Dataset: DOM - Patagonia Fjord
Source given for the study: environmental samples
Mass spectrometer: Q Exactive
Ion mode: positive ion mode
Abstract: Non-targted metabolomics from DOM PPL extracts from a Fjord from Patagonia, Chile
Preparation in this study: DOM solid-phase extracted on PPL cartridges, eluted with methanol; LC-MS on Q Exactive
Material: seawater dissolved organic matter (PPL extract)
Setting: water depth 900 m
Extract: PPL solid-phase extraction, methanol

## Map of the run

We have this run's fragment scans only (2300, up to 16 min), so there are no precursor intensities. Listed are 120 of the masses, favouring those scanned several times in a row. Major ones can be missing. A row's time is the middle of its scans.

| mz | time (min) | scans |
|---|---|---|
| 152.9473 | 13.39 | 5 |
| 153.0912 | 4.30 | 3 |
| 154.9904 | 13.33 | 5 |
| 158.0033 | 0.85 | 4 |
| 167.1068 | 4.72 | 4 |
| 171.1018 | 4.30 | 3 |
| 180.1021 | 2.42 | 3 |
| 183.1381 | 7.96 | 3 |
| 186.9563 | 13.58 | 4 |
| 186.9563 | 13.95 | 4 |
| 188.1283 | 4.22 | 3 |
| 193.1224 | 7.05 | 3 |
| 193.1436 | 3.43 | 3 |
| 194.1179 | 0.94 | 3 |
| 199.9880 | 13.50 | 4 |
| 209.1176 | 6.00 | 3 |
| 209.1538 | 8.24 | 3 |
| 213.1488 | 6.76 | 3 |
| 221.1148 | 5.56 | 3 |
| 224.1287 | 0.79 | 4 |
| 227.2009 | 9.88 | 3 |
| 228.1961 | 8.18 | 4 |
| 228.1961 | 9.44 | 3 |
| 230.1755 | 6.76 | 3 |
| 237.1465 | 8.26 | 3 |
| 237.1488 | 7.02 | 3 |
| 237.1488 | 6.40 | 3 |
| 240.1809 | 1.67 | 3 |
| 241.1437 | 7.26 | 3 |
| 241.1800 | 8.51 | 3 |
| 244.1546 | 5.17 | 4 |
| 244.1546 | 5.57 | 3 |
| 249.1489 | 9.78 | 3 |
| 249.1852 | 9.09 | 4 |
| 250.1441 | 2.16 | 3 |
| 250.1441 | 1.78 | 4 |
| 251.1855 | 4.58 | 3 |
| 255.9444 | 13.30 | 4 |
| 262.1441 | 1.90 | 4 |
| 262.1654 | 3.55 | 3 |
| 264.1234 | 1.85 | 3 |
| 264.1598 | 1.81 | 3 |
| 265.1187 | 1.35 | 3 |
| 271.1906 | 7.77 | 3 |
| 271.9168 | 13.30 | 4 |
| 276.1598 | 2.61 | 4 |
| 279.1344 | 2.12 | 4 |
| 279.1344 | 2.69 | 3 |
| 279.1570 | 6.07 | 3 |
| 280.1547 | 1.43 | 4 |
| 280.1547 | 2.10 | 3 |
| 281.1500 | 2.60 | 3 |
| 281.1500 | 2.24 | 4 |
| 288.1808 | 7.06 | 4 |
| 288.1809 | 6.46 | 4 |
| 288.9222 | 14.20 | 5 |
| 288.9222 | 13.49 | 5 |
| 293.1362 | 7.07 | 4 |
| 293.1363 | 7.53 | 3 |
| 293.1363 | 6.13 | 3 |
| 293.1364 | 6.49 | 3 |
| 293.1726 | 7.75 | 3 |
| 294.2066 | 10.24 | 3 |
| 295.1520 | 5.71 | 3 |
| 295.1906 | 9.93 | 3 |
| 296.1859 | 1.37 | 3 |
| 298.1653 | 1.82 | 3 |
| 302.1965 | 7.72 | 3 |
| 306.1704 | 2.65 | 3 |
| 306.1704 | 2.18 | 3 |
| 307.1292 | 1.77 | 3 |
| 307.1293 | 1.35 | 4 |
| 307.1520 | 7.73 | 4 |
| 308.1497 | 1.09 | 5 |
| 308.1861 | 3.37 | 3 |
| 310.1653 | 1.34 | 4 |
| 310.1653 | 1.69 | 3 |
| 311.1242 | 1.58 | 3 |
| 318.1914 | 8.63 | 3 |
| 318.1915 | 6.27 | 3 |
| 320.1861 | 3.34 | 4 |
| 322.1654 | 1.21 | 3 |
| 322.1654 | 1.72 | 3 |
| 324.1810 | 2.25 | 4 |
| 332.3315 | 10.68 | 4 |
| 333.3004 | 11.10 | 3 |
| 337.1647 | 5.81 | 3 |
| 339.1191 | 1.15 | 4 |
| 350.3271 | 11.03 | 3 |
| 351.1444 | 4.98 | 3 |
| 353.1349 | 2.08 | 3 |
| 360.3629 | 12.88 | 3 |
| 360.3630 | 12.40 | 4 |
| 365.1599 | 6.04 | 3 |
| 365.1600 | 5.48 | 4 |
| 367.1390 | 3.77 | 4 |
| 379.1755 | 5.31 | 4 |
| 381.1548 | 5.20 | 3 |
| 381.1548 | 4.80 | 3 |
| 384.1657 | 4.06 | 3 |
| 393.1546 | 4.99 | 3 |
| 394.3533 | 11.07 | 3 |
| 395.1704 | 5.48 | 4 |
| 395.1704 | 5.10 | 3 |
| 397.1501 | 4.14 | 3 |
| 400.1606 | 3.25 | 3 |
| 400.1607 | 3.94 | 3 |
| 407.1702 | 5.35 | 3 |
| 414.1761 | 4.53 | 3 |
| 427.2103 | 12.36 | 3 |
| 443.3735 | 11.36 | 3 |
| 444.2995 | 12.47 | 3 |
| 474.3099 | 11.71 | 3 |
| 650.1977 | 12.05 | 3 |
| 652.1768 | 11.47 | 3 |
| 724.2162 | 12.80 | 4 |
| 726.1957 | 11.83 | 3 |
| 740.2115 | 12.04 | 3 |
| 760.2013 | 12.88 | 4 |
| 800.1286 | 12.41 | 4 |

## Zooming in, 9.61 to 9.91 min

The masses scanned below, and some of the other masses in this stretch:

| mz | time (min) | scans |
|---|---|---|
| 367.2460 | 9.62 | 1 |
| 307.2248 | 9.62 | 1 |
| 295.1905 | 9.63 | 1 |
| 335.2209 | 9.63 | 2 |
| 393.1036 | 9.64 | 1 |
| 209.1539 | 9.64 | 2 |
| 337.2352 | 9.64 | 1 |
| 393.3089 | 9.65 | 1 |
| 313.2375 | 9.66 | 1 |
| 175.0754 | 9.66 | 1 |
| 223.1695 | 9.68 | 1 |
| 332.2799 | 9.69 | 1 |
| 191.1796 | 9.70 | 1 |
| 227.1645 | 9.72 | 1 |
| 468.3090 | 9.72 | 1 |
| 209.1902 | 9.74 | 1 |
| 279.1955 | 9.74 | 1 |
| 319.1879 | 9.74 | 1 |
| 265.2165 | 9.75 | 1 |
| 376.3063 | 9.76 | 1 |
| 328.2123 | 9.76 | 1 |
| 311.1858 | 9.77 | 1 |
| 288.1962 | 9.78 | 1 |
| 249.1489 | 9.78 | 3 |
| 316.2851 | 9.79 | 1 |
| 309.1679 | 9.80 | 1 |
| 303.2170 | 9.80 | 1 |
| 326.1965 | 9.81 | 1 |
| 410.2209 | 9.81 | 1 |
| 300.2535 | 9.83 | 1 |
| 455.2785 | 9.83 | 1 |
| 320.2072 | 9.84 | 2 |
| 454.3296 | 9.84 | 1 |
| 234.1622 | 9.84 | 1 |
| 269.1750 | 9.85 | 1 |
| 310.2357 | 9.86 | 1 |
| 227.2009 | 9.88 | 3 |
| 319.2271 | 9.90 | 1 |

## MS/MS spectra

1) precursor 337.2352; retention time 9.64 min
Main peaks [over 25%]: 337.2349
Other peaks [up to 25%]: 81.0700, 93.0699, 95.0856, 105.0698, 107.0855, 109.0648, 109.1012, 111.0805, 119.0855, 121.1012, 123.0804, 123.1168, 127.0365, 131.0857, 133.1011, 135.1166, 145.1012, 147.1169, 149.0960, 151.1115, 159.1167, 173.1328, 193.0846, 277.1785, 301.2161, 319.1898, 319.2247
C18H34NaO4+; most likely C18H34O4 as [M+Na]+. No structure assigned. Another ion of the same compound would help confirm this.
Annotated peaks:
- m/z 337.2349 C18H34NaO4+ precursor
- m/z 319.2247 C18H32NaO3+
- m/z 173.1328 C13H17+
- m/z 159.1167 C12H15+
- m/z 151.1115 C10H15O+
- m/z 149.0960 C10H13O+
- m/z 147.1169 C11H15+
- m/z 145.1012 C11H13+
- m/z 135.1166 C10H15+
- m/z 133.1011 C10H13+
- m/z 131.0857 C10H11+
- m/z 127.0365 C4H8NaO3+
- m/z 123.1168 C9H15+
- m/z 119.0855 C9H11+
- m/z 111.0805 C7H11O+
- m/z 109.1012 C8H13+
- m/z 109.0648 C7H9O+
- m/z 107.0855 C8H11+
- m/z 105.0698 C8H9+
- m/z 95.0856 C7H11+
- m/z 93.0699 C7H9+
- m/z 81.0700 C6H9+

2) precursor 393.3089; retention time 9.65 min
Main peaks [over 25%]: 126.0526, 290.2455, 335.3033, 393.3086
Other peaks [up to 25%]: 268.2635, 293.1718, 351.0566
Likely Myristamidopropyl betaine, CCCCCCCCCCCCCC(=O)NCCC[N+](C)(C)CC(=O)[O-] or a close isomer (C21H42N2O3, [M+Na]+). Likely class: Carboxylic acids and derivatives.
Annotated peaks:
- m/z 393.3086 C21H42N2NaO3+ precursor
- m/z 335.3033 C19H40N2NaO+
- m/z 290.2455 C17H33NNaO+
- m/z 268.2635 C17H34NO+
- m/z 126.0526 C4H9NNaO2+

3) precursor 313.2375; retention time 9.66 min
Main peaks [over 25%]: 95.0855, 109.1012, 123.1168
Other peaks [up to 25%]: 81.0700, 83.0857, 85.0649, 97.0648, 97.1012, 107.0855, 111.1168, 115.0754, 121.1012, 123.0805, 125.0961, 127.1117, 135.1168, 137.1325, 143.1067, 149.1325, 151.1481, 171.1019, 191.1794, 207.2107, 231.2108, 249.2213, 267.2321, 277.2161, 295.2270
Composition C18H33O4+; not identified further.
Annotated peaks:
- m/z 295.2270 C18H31O3+
- m/z 277.2161 C18H29O2+
- m/z 267.2321 C17H31O2+
- m/z 249.2213 C17H29O+
- m/z 231.2108 C17H27+
- m/z 207.2107 C15H27+
- m/z 191.1794 C14H23+
- m/z 171.1019 C9H15O3+
- m/z 151.1481 C11H19+
- m/z 149.1325 C11H17+
- m/z 143.1067 C8H15O2+
- m/z 137.1325 C10H17+
- m/z 135.1168 C10H15+
- m/z 127.1117 C8H15O+
- m/z 125.0961 C8H13O+
- m/z 123.1168 C9H15+
- m/z 115.0754 C6H11O2+
- m/z 111.1168 C8H15+
- m/z 109.1012 C8H13+
- m/z 107.0855 C8H11+
- m/z 97.1012 C7H13+
- m/z 97.0648 C6H9O+
- m/z 95.0855 C7H11+
- m/z 85.0649 C5H9O+
- m/z 83.0857 C6H11+
- m/z 81.0700 C6H9+

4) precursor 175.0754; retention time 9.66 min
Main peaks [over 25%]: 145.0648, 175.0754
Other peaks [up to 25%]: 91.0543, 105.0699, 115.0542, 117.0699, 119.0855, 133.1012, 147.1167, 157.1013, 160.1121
Composition C11H11O2+; not identified further.
Annotated peaks:
- m/z 175.0754 C11H11O2+ precursor
- m/z 145.0648 C10H9O+
- m/z 119.0855 C9H11+
- m/z 117.0699 C9H9+
- m/z 105.0699 C8H9+

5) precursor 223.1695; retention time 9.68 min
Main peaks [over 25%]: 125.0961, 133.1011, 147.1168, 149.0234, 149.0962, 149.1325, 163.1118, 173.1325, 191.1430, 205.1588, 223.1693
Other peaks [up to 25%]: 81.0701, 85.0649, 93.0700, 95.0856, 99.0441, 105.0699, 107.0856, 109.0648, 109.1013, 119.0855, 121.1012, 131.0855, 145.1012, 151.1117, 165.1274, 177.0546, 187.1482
Composition C14H23O2+; not identified further.
Annotated peaks:
- m/z 223.1693 C14H23O2+ precursor
- m/z 205.1588 C14H21O+
- m/z 191.1430 C13H19O+
- m/z 187.1482 C14H19+
- m/z 173.1325 C13H17+
- m/z 165.1274 C11H17O+
- m/z 163.1118 C11H15O+
- m/z 151.1117 C10H15O+
- m/z 149.1325 C11H17+
- m/z 149.0962 C10H13O+
- m/z 147.1168 C11H15+
- m/z 145.1012 C11H13+
- m/z 133.1011 C10H13+
- m/z 125.0961 C8H13O+
- m/z 119.0855 C9H11+
- m/z 109.1013 C8H13+
- m/z 109.0648 C7H9O+
- m/z 107.0856 C8H11+
- m/z 105.0699 C8H9+
- m/z 99.0441 C5H7O2+
- m/z 95.0856 C7H11+
- m/z 93.0700 C7H9+
- m/z 85.0649 C5H9O+
- m/z 81.0701 C6H9+

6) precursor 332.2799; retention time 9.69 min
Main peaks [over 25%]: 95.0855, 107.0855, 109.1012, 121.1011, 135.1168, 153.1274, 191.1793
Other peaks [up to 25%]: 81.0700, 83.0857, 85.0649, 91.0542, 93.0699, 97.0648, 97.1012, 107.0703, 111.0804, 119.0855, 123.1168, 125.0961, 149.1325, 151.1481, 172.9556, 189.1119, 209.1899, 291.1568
Elutes with scan 1, and the two masses fit one molecule, C18H34O4, as [M+Na]+ there and [M+NH4]+ here. The ion is then C18H38NO4+.
Annotated peaks:
- m/z 189.1119 C9H17O4+
- m/z 153.1274 C10H17O+
- m/z 149.1325 C11H17+
- m/z 135.1168 C10H15+
- m/z 125.0961 C8H13O+
- m/z 119.0855 C9H11+
- m/z 111.0804 C7H11O+
- m/z 109.1012 C8H13+
- m/z 107.0855 C8H11+
- m/z 97.1012 C7H13+
- m/z 97.0648 C6H9O+
- m/z 95.0855 C7H11+
- m/z 93.0699 C7H9+
- m/z 85.0649 C5H9O+
- m/z 83.0857 C6H11+
- m/z 81.0700 C6H9+
Chance of each structure for C18H34O4 [M+NH4]+:
- CC(C)CC(C)(C#CC(C)(CC(C)C)OCCO)OCCO 29%
- none of these 71%

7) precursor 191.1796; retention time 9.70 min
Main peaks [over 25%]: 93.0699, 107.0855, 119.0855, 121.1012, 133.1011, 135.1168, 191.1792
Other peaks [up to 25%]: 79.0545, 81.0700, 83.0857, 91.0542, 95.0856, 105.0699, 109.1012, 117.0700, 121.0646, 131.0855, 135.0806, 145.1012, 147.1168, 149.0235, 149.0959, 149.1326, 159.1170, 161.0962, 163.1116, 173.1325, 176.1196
Composition C14H23+; not identified further.
Annotated peaks:
- m/z 191.1792 C14H23+ precursor
- m/z 149.1326 C11H17+
- m/z 147.1168 C11H15+
- m/z 135.1168 C10H15+
- m/z 133.1011 C10H13+
- m/z 119.0855 C9H11+
- m/z 109.1012 C8H13+
- m/z 107.0855 C8H11+
- m/z 105.0699 C8H9+
- m/z 95.0856 C7H11+
- m/z 93.0699 C7H9+
- m/z 91.0542 C7H7+
- m/z 83.0857 C6H11+
- m/z 81.0700 C6H9+
- m/z 79.0545 C6H7+

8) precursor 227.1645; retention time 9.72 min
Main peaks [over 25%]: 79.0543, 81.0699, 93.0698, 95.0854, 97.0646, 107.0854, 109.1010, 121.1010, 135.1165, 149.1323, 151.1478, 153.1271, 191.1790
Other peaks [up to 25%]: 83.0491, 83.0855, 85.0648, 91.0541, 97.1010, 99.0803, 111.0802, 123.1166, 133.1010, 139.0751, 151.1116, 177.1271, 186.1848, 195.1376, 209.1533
[M+H]+ of C13H22O3; a weak lead is Methyl dihydrojasmonate, CCCCCC1C(=O)CCC1CC(=O)OC or something close to it.
Annotated peaks:
- m/z 209.1533 C13H21O2+
- m/z 195.1376 C12H19O2+
- m/z 177.1271 C12H17O+
- m/z 153.1271 C10H17O+
- m/z 151.1478 C11H19+
- m/z 151.1116 C10H15O+
- m/z 149.1323 C11H17+
- m/z 139.0751 C8H11O2+
- m/z 135.1165 C10H15+
- m/z 133.1010 C10H13+
- m/z 123.1166 C9H15+
- m/z 111.0802 C7H11O+
- m/z 109.1010 C8H13+
- m/z 107.0854 C8H11+
- m/z 99.0803 C6H11O+
- m/z 97.1010 C7H13+
- m/z 97.0646 C6H9O+
- m/z 95.0854 C7H11+
- m/z 93.0698 C7H9+
- m/z 91.0541 C7H7+
- m/z 85.0648 C5H9O+
- m/z 83.0855 C6H11+
- m/z 83.0491 C5H7O+
- m/z 81.0699 C6H9+
- m/z 79.0543 C6H7+
Chance of each structure for C13H22O3 [M+H]+:
- Methyl dihydrojasmonate, CCCCCC1C(=O)CCC1CC(=O)OC 44%
- none of these 56%

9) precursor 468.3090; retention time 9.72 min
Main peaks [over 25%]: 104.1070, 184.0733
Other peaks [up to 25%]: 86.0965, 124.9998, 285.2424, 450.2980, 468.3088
Level 3: LPC 14:0 | C22H46NO7P | [M+H]+. Branching and the place of the chain on the backbone are not determined.
Annotated peaks:
- m/z 468.3088 C22H47NO7P+ precursor
- m/z 450.2980 C22H45NO6P+
- m/z 184.0733 C5H15NO4P+
- m/z 124.9998 C2H6O4P+
- m/z 104.1070 C5H14NO+
- m/z 86.0965 C5H12N+

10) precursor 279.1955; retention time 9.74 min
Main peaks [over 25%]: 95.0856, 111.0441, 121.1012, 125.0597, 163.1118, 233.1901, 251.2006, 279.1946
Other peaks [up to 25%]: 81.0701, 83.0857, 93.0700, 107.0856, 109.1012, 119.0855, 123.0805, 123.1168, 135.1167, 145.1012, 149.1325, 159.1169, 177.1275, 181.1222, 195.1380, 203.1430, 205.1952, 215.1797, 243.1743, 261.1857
Composition C17H27O3+; not identified further.
Annotated peaks:
- m/z 279.1946 C17H27O3+ precursor
- m/z 261.1857 C17H25O2+
- m/z 251.2006 C16H27O2+
- m/z 243.1743 C17H23O+
- m/z 233.1901 C16H25O+
- m/z 215.1797 C16H23+
- m/z 205.1952 C15H25+
- m/z 203.1430 C14H19O+
- m/z 195.1380 C12H19O2+
- m/z 181.1222 C11H17O2+
- m/z 177.1275 C12H17O+
- m/z 163.1118 C11H15O+
- m/z 159.1169 C12H15+
- m/z 149.1325 C11H17+
- m/z 145.1012 C11H13+
- m/z 135.1167 C10H15+
- m/z 125.0597 C7H9O2+
- m/z 123.1168 C9H15+
- m/z 119.0855 C9H11+
- m/z 111.0441 C6H7O2+
- m/z 109.1012 C8H13+
- m/z 107.0856 C8H11+
- m/z 95.0856 C7H11+
- m/z 93.0700 C7H9+
- m/z 83.0857 C6H11+
- m/z 81.0701 C6H9+

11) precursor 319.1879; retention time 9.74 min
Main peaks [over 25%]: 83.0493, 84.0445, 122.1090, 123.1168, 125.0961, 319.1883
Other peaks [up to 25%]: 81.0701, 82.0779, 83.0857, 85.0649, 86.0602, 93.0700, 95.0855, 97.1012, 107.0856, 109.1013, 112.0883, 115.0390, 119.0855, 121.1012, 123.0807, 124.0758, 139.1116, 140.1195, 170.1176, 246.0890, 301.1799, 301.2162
Composition C17H28NaO4+; not identified further. Another ion of the same compound would help confirm this.
Annotated peaks:
- m/z 319.1883 C17H28NaO4+ precursor
- m/z 139.1116 C9H15O+
- m/z 125.0961 C8H13O+
- m/z 123.1168 C9H15+
- m/z 119.0855 C9H11+
- m/z 115.0390 C5H7O3+
- m/z 109.1013 C8H13+
- m/z 107.0856 C8H11+
- m/z 97.1012 C7H13+
- m/z 95.0855 C7H11+
- m/z 93.0700 C7H9+
- m/z 85.0649 C5H9O+
- m/z 83.0857 C6H11+
- m/z 83.0493 C5H7O+
- m/z 81.0701 C6H9+

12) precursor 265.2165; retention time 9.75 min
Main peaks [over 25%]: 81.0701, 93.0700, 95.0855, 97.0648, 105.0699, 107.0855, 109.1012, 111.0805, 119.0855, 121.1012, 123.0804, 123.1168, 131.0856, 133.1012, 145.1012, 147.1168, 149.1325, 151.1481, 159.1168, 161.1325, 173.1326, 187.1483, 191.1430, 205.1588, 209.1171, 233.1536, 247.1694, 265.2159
Composition C17H29O2+; not identified further.
Annotated peaks:
- m/z 265.2159 C17H29O2+ precursor
- m/z 205.1588 C14H21O+
- m/z 191.1430 C13H19O+
- m/z 187.1483 C14H19+
- m/z 161.1325 C12H17+
- m/z 151.1481 C11H19+
- m/z 149.1325 C11H17+
- m/z 147.1168 C11H15+
- m/z 145.1012 C11H13+
- m/z 133.1012 C10H13+
- m/z 131.0856 C10H11+
- m/z 123.1168 C9H15+
- m/z 119.0855 C9H11+
- m/z 111.0805 C7H11O+
- m/z 109.1012 C8H13+
- m/z 107.0855 C8H11+
- m/z 105.0699 C8H9+
- m/z 97.0648 C6H9O+
- m/z 95.0855 C7H11+
- m/z 93.0700 C7H9+
- m/z 81.0701 C6H9+

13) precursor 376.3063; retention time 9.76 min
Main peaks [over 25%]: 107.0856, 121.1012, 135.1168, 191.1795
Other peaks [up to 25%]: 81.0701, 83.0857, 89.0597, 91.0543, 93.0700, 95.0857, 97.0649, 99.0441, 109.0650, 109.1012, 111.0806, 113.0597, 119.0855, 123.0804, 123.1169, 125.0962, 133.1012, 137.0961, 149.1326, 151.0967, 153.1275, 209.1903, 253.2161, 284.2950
C20H42NO5+; most likely C20H38O5 as [M+NH4]+. No structure assigned.
Annotated peaks:
- m/z 284.2950 C18H38NO+
- m/z 191.1795 C14H23+
- m/z 153.1275 C10H17O+
- m/z 151.0967 C6H15O4+
- m/z 149.1326 C11H17+
- m/z 137.0961 C9H13O+
- m/z 135.1168 C10H15+
- m/z 133.1012 C10H13+
- m/z 125.0962 C8H13O+
- m/z 123.1169 C9H15+
- m/z 119.0855 C9H11+
- m/z 113.0597 C6H9O2+
- m/z 111.0806 C7H11O+
- m/z 109.1012 C8H13+
- m/z 109.0650 C7H9O+
- m/z 107.0856 C8H11+
- m/z 99.0441 C5H7O2+
- m/z 97.0649 C6H9O+
- m/z 95.0857 C7H11+
- m/z 93.0700 C7H9+
- m/z 91.0543 C7H7+
- m/z 83.0857 C6H11+
- m/z 81.0701 C6H9+

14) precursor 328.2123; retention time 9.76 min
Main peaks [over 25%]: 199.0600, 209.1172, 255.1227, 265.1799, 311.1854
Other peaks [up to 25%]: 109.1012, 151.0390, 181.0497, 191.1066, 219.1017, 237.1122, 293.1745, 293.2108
C17H30NO5+; most likely C17H26O5 as [M+NH4]+. No structure assigned.
Annotated peaks:
- m/z 311.1854 C17H27O5+
- m/z 293.1745 C17H25O4+
- m/z 265.1799 C16H25O3+
- m/z 255.1227 C13H19O5+
- m/z 209.1172 C12H17O3+
- m/z 199.0600 C9H11O5+
- m/z 151.0390 C8H7O3+

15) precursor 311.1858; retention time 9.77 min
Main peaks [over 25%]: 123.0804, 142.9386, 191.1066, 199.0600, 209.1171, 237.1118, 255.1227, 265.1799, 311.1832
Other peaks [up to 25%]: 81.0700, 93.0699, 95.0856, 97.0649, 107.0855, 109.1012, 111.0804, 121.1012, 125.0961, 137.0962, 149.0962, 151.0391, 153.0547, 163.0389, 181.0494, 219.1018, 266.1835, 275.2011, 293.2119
Appears at about the same time as scan 14, and the two masses fit one molecule, C17H26O5, as [M+NH4]+ there and [M+H]+ here. The ion is then C17H27O5+.
Annotated peaks:
- m/z 311.1832 C17H27O5+ precursor
- m/z 265.1799 C16H25O3+
- m/z 255.1227 C13H19O5+
- m/z 237.1118 C13H17O4+
- m/z 209.1171 C12H17O3+
- m/z 199.0600 C9H11O5+
- m/z 191.1066 C12H15O2+
- m/z 181.0494 C9H9O4+
- m/z 163.0389 C9H7O3+
- m/z 153.0547 C8H9O3+
- m/z 151.0391 C8H7O3+
- m/z 149.0962 C10H13O+
- m/z 137.0962 C9H13O+
- m/z 125.0961 C8H13O+
- m/z 111.0804 C7H11O+
- m/z 109.1012 C8H13+
- m/z 107.0855 C8H11+
- m/z 97.0649 C6H9O+
- m/z 95.0856 C7H11+
- m/z 93.0699 C7H9+
- m/z 81.0700 C6H9+

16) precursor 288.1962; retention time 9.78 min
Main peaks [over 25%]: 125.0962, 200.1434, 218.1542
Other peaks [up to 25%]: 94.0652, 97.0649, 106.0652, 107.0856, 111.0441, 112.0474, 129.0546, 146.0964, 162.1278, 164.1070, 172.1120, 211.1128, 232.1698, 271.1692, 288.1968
Composition C18H26NO2+; not identified further.
Annotated peaks:
- m/z 288.1968 C18H26NO2+ precursor
- m/z 271.1692 C18H23O2+
- m/z 232.1698 C15H22NO+
- m/z 218.1542 C14H20NO+
- m/z 200.1434 C14H18N+
- m/z 172.1120 C12H14N+
- m/z 164.1070 C10H14NO+
- m/z 162.1278 C11H16N+
- m/z 146.0964 C10H12N+
- m/z 125.0962 C8H13O+
- m/z 111.0441 C6H7O2+
- m/z 106.0652 C7H8N+

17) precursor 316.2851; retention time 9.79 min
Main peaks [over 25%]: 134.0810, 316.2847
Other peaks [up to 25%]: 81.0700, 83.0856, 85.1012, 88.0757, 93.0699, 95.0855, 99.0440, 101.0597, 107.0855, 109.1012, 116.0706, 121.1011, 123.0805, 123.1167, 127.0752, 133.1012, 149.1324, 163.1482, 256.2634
Composition C18H38NO3+; not identified further.
Annotated peaks:
- m/z 316.2847 C18H38NO3+ precursor
- m/z 256.2634 C16H34NO+
- m/z 163.1482 C12H19+
- m/z 134.0810 C5H12NO3+
- m/z 133.1012 C10H13+
- m/z 123.1167 C9H15+
- m/z 116.0706 C5H10NO2+
- m/z 107.0855 C8H11+
- m/z 101.0597 C5H9O2+
- m/z 99.0440 C5H7O2+
- m/z 95.0855 C7H11+
- m/z 93.0699 C7H9+
- m/z 88.0757 C4H10NO+
- m/z 85.1012 C6H13+
- m/z 83.0856 C6H11+
- m/z 81.0700 C6H9+

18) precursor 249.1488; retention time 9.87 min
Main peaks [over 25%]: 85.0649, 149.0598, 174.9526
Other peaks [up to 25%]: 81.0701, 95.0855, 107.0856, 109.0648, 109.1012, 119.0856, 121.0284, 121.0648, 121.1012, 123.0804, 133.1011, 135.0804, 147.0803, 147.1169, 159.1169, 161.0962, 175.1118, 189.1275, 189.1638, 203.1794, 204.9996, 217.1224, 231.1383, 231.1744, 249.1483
Composition C15H21O3+; not identified further.
Annotated peaks:
- m/z 249.1483 C15H21O3+ precursor
- m/z 217.1224 C14H17O2+
- m/z 189.1275 C13H17O+
- m/z 175.1118 C12H15O+
- m/z 159.1169 C12H15+
- m/z 149.0598 C9H9O2+
- m/z 147.1169 C11H15+
- m/z 133.1011 C10H13+
- m/z 121.0284 C7H5O2+
- m/z 119.0856 C9H11+
- m/z 107.0856 C8H11+
- m/z 95.0855 C7H11+
- m/z 85.0649 C5H9O+

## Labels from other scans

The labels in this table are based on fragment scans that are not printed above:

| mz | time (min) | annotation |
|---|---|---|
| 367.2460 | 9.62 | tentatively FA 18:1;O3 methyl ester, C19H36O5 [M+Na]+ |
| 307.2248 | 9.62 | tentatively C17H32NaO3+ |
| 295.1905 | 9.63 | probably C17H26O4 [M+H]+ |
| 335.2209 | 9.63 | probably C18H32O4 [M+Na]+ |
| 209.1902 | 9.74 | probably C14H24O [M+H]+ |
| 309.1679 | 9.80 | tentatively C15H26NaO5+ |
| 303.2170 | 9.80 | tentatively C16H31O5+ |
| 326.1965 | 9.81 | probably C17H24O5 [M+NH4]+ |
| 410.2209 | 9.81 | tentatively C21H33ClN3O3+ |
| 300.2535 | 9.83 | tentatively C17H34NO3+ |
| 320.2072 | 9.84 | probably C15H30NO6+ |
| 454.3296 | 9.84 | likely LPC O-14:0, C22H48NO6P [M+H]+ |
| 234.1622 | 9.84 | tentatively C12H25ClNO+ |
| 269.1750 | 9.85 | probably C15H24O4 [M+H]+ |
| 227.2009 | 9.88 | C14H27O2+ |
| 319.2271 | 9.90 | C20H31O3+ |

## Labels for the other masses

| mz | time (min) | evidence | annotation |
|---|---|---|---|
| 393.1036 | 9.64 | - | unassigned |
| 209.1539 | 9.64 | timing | probably [M+H-H2O]+ of the molecule that gives 227.1645 (tentatively Methyl dihydrojasmonate or an isomer) |
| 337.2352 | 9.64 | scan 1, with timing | probably [M+Na]+ of the molecule that gives 332.2799 (C18H34O4) |
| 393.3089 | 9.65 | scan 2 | likely Myristamidopropyl betaine or an isomer, C21H42N2O3 [M+Na]+, usually a lab contaminant |
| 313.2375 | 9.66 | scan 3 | C18H33O4+ |
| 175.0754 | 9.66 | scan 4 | C11H11O2+ |
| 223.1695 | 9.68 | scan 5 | C14H23O2+ |
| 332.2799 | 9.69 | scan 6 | probably C18H34O4 [M+NH4]+ |
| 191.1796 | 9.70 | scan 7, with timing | probably [M+H-H2O]+ of the molecule that gives 209.1902 (C14H24O) |
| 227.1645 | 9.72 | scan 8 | tentatively Methyl dihydrojasmonate or an isomer, C13H22O3 [M+H]+ |
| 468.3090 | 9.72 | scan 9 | LPC 14:0, C22H46NO7P [M+H]+ |
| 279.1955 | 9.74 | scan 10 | C17H27O3+ |
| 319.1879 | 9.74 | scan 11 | probably C17H28NaO4+ |
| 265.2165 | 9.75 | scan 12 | C17H29O2+ |
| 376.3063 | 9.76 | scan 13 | probably C20H38O5 [M+NH4]+ |
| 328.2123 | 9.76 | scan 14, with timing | probably [M+NH4]+ of the molecule that gives 311.1858 (C17H26O5) |
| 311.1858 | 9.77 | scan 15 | probably C17H26O5 [M+H]+ |
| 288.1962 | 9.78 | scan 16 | C18H26NO2+ |
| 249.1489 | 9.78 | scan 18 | C15H21O3+ |
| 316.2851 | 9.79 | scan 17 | C18H38NO3+ |
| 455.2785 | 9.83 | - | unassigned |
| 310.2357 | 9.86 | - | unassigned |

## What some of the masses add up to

- At 9.69 min, 2 masses probably come from one molecule, C18H34O4: 332.2799 [M+NH4]+ and 337.2352 [M+Na]+.
- At 9.72 min, 2 masses probably come from one molecule, tentatively Methyl dihydrojasmonate or an isomer (C13H22O3): 227.1645 [M+H]+ and 209.1539 [M+H-H2O]+.
- At 9.74 min, 2 masses probably come from one molecule, C14H24O: 209.1902 [M+H]+ and 191.1796 [M+H-H2O]+.
- At 9.77 min, 2 masses probably come from one molecule, C17H26O5: 311.1858 [M+H]+ and 328.2123 [M+NH4]+.